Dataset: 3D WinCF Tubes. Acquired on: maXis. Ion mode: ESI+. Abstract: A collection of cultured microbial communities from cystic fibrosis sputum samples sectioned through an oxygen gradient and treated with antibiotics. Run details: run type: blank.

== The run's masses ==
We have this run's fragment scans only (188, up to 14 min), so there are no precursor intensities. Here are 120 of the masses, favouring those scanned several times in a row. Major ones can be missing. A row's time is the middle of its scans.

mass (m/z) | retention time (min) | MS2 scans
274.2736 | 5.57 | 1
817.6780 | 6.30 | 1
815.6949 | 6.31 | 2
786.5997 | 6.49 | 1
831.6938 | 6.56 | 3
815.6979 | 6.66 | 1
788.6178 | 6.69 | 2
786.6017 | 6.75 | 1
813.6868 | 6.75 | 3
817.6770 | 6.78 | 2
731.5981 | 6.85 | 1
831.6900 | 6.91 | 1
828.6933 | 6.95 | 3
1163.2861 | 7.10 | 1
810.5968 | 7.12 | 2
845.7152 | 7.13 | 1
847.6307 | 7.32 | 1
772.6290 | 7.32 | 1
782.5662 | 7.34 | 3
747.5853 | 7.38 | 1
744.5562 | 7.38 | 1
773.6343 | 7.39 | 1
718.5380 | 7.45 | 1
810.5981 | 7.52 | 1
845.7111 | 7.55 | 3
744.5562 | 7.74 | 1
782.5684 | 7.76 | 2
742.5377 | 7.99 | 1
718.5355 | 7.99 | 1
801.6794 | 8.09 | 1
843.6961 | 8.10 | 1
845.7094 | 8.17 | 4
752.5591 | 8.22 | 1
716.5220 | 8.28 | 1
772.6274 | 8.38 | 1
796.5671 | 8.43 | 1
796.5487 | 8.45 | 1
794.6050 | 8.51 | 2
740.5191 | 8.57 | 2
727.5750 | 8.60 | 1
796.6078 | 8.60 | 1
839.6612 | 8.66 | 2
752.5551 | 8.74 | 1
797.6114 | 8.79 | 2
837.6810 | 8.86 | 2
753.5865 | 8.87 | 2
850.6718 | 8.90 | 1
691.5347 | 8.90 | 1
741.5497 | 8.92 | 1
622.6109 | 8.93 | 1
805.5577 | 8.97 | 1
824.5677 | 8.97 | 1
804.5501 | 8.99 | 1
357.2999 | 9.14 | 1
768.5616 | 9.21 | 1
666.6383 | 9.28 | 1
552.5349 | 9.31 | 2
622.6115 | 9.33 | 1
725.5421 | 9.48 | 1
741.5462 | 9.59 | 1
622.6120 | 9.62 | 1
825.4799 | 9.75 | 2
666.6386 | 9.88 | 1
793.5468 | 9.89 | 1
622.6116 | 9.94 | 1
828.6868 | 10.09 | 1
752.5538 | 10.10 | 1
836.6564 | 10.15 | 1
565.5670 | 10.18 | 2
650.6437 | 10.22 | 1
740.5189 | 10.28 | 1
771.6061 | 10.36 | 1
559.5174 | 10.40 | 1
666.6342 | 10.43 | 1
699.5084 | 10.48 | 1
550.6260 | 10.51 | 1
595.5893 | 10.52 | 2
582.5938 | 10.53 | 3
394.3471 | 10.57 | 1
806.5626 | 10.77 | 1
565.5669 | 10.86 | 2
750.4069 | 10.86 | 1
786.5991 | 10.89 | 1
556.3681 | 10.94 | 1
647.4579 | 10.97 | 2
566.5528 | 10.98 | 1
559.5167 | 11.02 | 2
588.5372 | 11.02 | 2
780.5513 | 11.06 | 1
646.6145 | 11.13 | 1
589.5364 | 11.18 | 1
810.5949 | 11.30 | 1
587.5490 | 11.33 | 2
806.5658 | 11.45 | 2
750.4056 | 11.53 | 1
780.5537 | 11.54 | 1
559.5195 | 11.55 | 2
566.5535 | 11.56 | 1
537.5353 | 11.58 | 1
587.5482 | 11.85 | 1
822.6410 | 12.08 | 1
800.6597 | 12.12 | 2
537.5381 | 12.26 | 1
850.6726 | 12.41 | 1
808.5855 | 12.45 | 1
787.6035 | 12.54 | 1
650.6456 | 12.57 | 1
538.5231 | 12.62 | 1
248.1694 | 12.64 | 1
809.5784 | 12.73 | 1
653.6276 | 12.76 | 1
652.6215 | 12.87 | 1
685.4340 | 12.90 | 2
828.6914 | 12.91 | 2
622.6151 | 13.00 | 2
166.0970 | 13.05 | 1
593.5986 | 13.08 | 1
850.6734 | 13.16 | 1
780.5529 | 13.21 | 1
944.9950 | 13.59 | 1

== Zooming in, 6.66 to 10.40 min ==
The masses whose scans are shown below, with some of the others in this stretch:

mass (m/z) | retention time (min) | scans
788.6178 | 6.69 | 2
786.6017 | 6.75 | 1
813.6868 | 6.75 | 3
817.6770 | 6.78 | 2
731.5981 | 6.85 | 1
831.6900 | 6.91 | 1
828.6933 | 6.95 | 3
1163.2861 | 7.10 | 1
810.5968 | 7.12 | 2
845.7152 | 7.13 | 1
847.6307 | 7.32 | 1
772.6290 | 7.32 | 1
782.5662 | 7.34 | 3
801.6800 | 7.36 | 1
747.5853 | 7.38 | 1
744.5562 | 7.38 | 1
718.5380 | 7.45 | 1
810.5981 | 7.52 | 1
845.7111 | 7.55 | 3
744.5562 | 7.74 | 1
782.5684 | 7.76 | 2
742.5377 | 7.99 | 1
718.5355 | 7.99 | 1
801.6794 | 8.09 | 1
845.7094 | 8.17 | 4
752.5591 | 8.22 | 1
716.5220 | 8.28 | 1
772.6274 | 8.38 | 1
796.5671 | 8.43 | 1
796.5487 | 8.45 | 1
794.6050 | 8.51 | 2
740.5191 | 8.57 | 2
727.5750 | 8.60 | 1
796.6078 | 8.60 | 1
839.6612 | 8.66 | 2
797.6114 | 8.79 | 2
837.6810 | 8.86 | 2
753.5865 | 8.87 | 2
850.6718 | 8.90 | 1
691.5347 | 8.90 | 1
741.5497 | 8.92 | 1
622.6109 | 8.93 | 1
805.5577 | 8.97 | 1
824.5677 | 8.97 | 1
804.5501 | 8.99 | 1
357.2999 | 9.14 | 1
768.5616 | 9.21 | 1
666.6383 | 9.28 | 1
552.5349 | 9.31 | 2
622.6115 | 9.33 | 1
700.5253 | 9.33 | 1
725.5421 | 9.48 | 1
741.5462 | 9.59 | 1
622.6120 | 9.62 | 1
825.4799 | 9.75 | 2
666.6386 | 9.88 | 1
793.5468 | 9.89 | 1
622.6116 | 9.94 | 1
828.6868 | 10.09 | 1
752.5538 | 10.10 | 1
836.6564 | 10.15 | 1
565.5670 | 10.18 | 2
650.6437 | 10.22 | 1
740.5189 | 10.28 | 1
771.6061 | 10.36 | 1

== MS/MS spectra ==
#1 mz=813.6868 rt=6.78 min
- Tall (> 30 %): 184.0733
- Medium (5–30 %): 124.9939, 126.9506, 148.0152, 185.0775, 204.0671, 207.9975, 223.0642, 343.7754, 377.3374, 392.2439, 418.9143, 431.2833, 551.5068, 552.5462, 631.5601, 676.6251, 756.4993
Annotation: SM 42:2;O2, C47H93N2O6P, [M+H]+; sphingomyelin by its class-specific fragments.
Fragment ions:
- 148.0152: C4H7NO3P+

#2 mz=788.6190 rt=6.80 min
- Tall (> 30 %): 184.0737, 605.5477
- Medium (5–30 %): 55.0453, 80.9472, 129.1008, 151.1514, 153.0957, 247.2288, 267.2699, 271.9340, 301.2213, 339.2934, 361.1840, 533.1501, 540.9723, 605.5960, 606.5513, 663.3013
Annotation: phosphatidylcholine; PC 36:1; C44H86NO8P; [M+H]+.
Fragment ions:
- 605.5477: C39H73O4+

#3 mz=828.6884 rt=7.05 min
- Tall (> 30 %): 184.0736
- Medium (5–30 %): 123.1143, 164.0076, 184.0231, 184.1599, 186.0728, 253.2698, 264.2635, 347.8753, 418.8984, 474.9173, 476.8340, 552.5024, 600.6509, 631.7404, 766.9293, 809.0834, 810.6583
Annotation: Lipid: PC O-40:2 (C48H94NO7P, [M+H]+). Sum composition; the individual chains are not resolved.

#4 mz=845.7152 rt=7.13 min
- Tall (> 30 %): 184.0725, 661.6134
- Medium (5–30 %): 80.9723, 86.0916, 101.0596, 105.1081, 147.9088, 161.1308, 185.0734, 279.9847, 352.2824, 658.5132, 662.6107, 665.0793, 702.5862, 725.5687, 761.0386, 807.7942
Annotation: Best ion formula, uncertain: C48H98N2O7P+. Another ion of the same compound would help confirm this. (p = 0.53).
Fragment ions:
- 661.6134: C43H81O4+
- 658.5132: C37H73NO6P+
- 352.2824: C21H38NO3+
- 161.1308: C12H17+
- 101.0596: C5H9O2+
- 80.9723: H2O3P+

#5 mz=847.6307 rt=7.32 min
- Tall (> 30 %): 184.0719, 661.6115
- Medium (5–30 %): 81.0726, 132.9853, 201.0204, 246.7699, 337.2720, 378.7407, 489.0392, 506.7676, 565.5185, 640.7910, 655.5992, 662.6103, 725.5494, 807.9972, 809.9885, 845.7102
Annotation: Tentatively the lipid PS 40:1 (C46H88NO10P, [M+H]+). The selected precursor is its M+1 isotope peak. (p = 0.58)

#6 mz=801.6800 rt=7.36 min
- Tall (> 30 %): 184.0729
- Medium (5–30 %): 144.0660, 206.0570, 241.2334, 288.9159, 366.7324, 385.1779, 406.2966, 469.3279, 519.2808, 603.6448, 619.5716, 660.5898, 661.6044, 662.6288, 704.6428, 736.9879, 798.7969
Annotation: Lipid: SM 41:1;O2 (C46H93N2O6P, [M+H]+).
Fragment ions:
- 603.6448: C42H83O+
- 206.0570: C7H13NO4P+
- 144.0660: C6H10NO3+

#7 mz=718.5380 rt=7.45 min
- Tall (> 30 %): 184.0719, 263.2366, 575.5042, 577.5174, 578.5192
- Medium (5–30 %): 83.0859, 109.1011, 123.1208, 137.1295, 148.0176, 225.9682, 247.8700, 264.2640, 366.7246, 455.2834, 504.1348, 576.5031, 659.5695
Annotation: Best ion formula, uncertain: C39H77NO8P+. (p = 0.88). Likely class: Glycerophospholipids.
Fragment ions:
- 577.5174: C37H69O4+
- 575.5042: C37H67O4+
- 263.2366: C18H31O+
- 109.1011: C8H13+
- 83.0859: C6H11+

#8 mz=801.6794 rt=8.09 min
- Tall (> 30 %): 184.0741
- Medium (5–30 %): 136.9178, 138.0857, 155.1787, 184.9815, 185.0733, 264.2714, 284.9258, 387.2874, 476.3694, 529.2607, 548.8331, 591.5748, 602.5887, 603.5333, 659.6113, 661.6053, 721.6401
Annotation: Fragments are those of a sphingomyelin. Mass fits SM 41:1;O2, C46H93N2O6P, as [M+H]+. Sum composition; the individual chains are not resolved.
Fragment ions:
- 155.1787: C11H23+

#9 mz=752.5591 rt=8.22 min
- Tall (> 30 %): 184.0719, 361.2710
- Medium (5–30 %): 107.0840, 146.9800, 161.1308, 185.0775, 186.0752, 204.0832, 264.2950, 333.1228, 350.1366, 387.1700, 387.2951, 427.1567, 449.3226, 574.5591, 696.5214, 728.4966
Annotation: Best ion formula, uncertain: C43H79NO7P+.

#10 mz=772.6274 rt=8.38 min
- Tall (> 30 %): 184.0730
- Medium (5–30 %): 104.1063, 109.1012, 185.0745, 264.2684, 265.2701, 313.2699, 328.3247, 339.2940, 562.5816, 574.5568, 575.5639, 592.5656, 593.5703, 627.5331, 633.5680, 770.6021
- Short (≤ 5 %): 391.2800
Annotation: Best ion formula, uncertain: C44H87NO7P+. This scan alone may not settle the call. (p = 0.67).
Fragment ions:
- 627.5331: C41H71O4+
- 592.5656: C38H74NO3+
- 574.5568: C38H72NO2+
- 391.2800: C24H39O4+
- 313.2699: C19H37O3+
- 264.2684: C18H34N+
- 109.1012: C8H13+
- 104.1063: C5H14NO+

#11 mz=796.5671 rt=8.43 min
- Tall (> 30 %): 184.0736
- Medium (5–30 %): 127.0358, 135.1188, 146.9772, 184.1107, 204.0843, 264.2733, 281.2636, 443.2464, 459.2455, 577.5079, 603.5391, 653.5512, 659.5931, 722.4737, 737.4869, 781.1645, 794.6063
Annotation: Neutral losses: C3H9N to 737.4869.

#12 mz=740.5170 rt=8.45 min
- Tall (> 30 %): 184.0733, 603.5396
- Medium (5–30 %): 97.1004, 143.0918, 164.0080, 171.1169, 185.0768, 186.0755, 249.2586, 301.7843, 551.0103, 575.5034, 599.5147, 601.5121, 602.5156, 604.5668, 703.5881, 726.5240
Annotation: Best ion formula, uncertain: C41H75NO8P+. This scan alone may not settle the call. (p = 0.79).
Fragment ions:
- 604.5668: C39H74NO3+
- 602.5156: C38H68NO4+
- 599.5147: C36H72O4P+
- 575.5034: C37H67O4+
- 249.2586: C18H33+
- 171.1169: C13H15+
- 97.1004: C7H13+

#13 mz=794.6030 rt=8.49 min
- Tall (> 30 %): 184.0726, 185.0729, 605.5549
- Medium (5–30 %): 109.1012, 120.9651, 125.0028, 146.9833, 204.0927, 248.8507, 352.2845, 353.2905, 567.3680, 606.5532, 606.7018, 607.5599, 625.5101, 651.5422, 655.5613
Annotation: Tentatively the lipid LPC 38:5 (C46H84NO7P, [M+H]+). (p = 0.57).
Fragment ions:
- 651.5422: C40H76O4P+
- 625.5101: C34H74O7P+
- 606.5532: C35H77NO4P+
- 352.2845: C21H38NO3+
- 146.9833: C4H4O4P+
- 109.1012: C8H13+

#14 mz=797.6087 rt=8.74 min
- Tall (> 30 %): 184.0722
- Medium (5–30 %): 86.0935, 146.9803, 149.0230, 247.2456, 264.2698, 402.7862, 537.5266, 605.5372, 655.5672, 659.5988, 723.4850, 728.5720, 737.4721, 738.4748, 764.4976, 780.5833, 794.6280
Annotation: Best ion formula, uncertain: C45H86N2O7P+. This scan alone may not settle the call. (p = 0.63).
Fragment ions:
- 780.5833: C45H83NO7P+ (NH3 lost)
- 264.2698: C18H34N+
- 149.0230: C8H5O3+

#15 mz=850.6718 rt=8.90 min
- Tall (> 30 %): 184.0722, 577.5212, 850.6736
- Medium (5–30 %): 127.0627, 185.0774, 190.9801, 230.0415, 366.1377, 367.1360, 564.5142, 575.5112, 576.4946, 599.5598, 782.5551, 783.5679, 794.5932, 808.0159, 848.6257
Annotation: Level 3: PC O-42:5 | C50H92NO7P | [M+H]+. Sum composition; the individual chains are not resolved.
Fragment ions:
- 850.6736: C50H93NO7P+ (precursor)
- 576.4946: C36H66NO4+
- 575.5112: C34H72O4P+
- 230.0415: C5H13NO7P+

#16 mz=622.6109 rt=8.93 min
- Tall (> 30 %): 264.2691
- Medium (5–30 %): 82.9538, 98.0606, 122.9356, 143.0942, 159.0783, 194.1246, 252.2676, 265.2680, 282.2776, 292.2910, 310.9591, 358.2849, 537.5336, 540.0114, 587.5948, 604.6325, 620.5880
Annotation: ceramide; Cer 18:1;O2/22:0; C40H79NO3; [M+H]+.
Fragment ions:
- 537.5336: C39H69+
- 282.2776: C18H36NO+
- 264.2691: C18H34N+
- 252.2676: C17H34N+
- 98.0606: C5H8NO+

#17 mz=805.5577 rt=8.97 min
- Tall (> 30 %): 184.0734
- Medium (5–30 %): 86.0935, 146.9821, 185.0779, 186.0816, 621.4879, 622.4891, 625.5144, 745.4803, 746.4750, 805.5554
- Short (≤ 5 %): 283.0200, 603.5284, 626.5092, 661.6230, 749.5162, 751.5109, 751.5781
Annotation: Likely the lipid PC 38:7 (C46H78NO8P, [M+H]+). The selected precursor is its M+1 isotope peak. (p = 0.87)

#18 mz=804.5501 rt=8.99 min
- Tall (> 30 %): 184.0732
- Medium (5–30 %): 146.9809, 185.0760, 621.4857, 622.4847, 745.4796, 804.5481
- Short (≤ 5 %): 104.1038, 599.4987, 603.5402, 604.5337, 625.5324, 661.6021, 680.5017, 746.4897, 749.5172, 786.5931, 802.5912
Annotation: Likely the lipid PC 38:7 (C46H78NO8P, [M+H]+). (p = 0.90).
Fragment ions:
- 804.5481: C46H79NO8P+ (precursor)
- 745.4796: C43H70O8P+ (C3H9N lost)
- 599.4987: C39H67O4+

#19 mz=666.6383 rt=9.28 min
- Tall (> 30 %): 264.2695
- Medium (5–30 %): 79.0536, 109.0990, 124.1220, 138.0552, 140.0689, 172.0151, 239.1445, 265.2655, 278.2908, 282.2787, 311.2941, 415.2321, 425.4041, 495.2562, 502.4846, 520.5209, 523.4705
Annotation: Best ion formula, uncertain: C42H84NO4+.

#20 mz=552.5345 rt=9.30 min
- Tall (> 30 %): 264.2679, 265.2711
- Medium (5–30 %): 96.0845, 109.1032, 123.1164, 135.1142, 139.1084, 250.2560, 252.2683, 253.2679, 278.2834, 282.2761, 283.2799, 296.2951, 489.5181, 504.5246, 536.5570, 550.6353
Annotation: Fragments are those of a ceramide. Mass fits Cer 18:1;O2/17:0, C35H69NO3, as [M+H]+.
Fragment ions:
- 296.2951: C19H38NO+
- 282.2761: C18H36NO+
- 278.2834: C19H36N+
- 264.2679: C18H34N+
- 252.2683: C17H34N+
- 123.1164: C9H15+

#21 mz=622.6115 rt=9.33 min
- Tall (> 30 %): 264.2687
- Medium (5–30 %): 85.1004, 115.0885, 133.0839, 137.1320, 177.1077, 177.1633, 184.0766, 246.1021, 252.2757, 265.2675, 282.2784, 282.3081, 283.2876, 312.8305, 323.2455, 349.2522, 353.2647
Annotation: Cer 18:1;O2/22:0, C40H79NO3, [M+H]+; ceramide by its class-specific fragments.
Fragment ions:
- 282.2784: C18H36NO+
- 264.2687: C18H34N+
- 177.1633: C13H21+
- 137.1320: C10H17+
- 85.1004: C6H13+

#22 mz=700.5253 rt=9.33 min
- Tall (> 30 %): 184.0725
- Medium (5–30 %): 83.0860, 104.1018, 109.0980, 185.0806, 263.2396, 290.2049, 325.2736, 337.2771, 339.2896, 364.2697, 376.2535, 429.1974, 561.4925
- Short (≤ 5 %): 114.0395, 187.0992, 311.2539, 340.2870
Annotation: Best ion formula, uncertain: C39H75NO7P+. (p = 0.57). Likely class: Glycerophospholipids.
Fragment ions:
- 339.2896: C21H39O3+
- 325.2736: C20H37O3+
- 185.0806: C9H13O4+
- 83.0860: C6H11+

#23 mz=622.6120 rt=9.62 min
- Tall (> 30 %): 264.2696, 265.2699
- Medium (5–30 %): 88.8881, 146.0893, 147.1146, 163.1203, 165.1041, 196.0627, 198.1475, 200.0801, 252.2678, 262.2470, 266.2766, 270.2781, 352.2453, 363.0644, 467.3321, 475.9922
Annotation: Level 3: Cer 18:1;O2/22:0 | C40H79NO3 | [M+H]+. Double-bond positions are not determined.
Fragment ions:
- 270.2781: C17H36NO+
- 264.2696: C18H34N+
- 252.2678: C17H34N+
- 198.1475: C11H20NO2+

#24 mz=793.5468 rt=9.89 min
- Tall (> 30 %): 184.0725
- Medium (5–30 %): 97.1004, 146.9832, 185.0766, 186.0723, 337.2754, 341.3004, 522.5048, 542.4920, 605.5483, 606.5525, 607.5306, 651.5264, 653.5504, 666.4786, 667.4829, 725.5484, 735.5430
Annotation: Tentatively the lipid PC 36:7 (C44H74NO8P, [M+NH4]+). (p = 0.57).
Fragment ions:
- 542.4920: C36H64NO2+
- 522.5048: C37H64N+
- 146.9832: C4H4O4P+
- 97.1004: C7H13+

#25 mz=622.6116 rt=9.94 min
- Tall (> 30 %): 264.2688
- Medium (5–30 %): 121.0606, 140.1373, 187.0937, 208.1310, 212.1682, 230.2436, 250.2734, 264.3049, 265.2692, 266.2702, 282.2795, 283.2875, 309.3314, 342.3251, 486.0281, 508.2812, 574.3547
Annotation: Fragments are those of a ceramide. Mass fits Cer 18:1;O2/22:0, C40H79NO3, as [M+H]+. Double-bond positions are not determined.
Fragment ions:
- 282.2795: C18H36NO+
- 264.2688: C18H34N+

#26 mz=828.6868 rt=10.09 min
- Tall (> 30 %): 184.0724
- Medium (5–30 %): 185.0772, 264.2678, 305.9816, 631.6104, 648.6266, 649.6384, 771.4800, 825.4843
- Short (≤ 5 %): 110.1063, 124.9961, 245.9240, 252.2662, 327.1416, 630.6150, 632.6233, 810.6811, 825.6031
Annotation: [M+H]+ of PC O-40:2, C48H94NO7P (rule-based lipid annotation).
Fragment ions:
- 648.6266: C42H82NO3+
- 630.6150: C42H80NO2+
- 264.2678: C18H34N+
- 252.2662: C17H34N+

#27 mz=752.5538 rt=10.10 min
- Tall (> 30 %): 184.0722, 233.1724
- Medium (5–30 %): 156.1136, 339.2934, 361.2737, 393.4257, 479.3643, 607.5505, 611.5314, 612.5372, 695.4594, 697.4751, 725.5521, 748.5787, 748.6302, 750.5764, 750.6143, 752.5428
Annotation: Best ion formula, uncertain: C43H79NO7P+. This scan alone may not settle the call.

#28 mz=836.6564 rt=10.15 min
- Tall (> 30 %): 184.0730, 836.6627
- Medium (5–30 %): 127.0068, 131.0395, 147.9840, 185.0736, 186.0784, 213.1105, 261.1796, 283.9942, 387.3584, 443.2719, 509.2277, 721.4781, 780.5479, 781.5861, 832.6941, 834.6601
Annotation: Not annotated.

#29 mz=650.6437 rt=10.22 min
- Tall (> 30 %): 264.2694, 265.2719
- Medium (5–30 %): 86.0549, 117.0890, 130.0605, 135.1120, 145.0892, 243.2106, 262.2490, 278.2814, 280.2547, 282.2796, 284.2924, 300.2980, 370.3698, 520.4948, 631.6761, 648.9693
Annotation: Cer 18:1;O2/24:0, C42H83NO3, [M+H]+; ceramide by its class-specific fragments.
Fragment ions:
- 370.3698: C23H48NO2+
- 284.2924: C18H38NO+
- 282.2796: C18H36NO+
- 278.2814: C19H36N+
- 264.2694: C18H34N+
- 243.2106: C18H27+

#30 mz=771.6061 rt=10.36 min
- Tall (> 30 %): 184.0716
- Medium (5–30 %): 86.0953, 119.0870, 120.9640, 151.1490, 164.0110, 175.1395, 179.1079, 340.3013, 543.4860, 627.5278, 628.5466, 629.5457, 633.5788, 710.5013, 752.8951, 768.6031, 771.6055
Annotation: Small ions: 151.1490 C11H19+, 86.0953 C5H12N+.

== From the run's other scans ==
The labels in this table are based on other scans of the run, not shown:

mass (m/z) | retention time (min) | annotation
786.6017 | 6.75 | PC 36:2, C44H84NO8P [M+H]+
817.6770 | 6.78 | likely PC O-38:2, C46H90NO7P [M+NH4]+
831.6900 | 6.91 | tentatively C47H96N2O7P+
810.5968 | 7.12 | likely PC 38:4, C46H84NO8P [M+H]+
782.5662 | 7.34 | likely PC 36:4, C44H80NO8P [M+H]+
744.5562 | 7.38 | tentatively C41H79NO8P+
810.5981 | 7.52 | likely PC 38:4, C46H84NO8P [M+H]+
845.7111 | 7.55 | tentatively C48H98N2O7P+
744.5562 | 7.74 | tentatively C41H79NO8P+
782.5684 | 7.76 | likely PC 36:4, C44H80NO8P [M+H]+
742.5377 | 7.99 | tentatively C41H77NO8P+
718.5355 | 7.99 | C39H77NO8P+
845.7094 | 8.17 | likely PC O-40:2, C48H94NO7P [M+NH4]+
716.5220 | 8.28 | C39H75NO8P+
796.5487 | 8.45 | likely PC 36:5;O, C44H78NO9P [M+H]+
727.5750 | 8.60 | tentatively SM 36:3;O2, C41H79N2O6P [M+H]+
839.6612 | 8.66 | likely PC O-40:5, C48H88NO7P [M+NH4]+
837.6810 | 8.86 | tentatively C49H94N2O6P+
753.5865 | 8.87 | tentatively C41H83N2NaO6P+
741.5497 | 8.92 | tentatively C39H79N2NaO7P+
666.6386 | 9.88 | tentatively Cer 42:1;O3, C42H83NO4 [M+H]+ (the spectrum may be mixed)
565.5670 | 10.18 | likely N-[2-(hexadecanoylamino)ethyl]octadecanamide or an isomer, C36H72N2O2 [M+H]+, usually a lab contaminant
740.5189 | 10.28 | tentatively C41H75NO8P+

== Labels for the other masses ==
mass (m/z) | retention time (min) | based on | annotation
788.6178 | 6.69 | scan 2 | PC 36:1, C44H86NO8P [M+H]+
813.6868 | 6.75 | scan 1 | SM 42:2;O2, C47H93N2O6P [M+H]+
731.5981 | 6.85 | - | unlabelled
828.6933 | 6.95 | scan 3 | PC O-40:2, C48H94NO7P [M+H]+
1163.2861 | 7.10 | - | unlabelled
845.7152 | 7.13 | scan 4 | tentatively C48H98N2O7P+
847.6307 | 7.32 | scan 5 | perhaps an isotope peak of C46H89NO10P+
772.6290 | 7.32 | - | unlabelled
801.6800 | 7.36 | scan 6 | SM 41:1;O2, C46H93N2O6P [M+H]+
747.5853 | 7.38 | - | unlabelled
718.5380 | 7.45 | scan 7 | tentatively C39H77NO8P+
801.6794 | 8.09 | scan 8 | SM 41:1;O2, C46H93N2O6P [M+H]+
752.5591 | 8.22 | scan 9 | tentatively C43H79NO7P+
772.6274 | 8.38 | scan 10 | tentatively C44H87NO7P+
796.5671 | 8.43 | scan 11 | unlabelled
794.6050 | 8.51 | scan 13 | tentatively LPC 38:5, C46H84NO7P [M+H]+
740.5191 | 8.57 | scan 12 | tentatively C41H75NO8P+
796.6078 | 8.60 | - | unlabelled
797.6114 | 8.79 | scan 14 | tentatively C45H86N2O7P+
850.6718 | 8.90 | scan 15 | PC O-42:5, C50H92NO7P [M+H]+
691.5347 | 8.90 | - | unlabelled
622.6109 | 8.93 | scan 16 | Cer 18:1;O2/22:0, C40H79NO3 [M+H]+
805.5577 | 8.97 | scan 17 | perhaps an isotope peak of C46H79NO8P+
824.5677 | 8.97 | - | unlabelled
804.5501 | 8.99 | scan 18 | likely PC 38:7, C46H78NO8P [M+H]+
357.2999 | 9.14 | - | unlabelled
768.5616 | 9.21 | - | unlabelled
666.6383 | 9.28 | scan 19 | tentatively C42H84NO4+
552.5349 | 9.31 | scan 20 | Cer 18:1;O2/17:0, C35H69NO3 [M+H]+
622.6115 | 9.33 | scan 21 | Cer 18:1;O2/22:0, C40H79NO3 [M+H]+
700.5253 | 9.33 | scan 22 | tentatively C39H75NO7P+
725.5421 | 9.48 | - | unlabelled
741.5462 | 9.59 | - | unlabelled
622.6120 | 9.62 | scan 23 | Cer 18:1;O2/22:0, C40H79NO3 [M+H]+
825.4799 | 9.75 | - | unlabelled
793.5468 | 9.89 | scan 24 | tentatively PC 36:7, C44H74NO8P [M+NH4]+
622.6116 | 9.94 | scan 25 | Cer 18:1;O2/22:0, C40H79NO3 [M+H]+
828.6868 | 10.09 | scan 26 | PC O-40:2, C48H94NO7P [M+H]+
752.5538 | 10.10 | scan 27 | tentatively C43H79NO7P+
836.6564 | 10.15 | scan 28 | unlabelled
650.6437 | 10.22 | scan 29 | Cer 18:1;O2/24:0, C42H83NO3 [M+H]+
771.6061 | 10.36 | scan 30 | unlabelled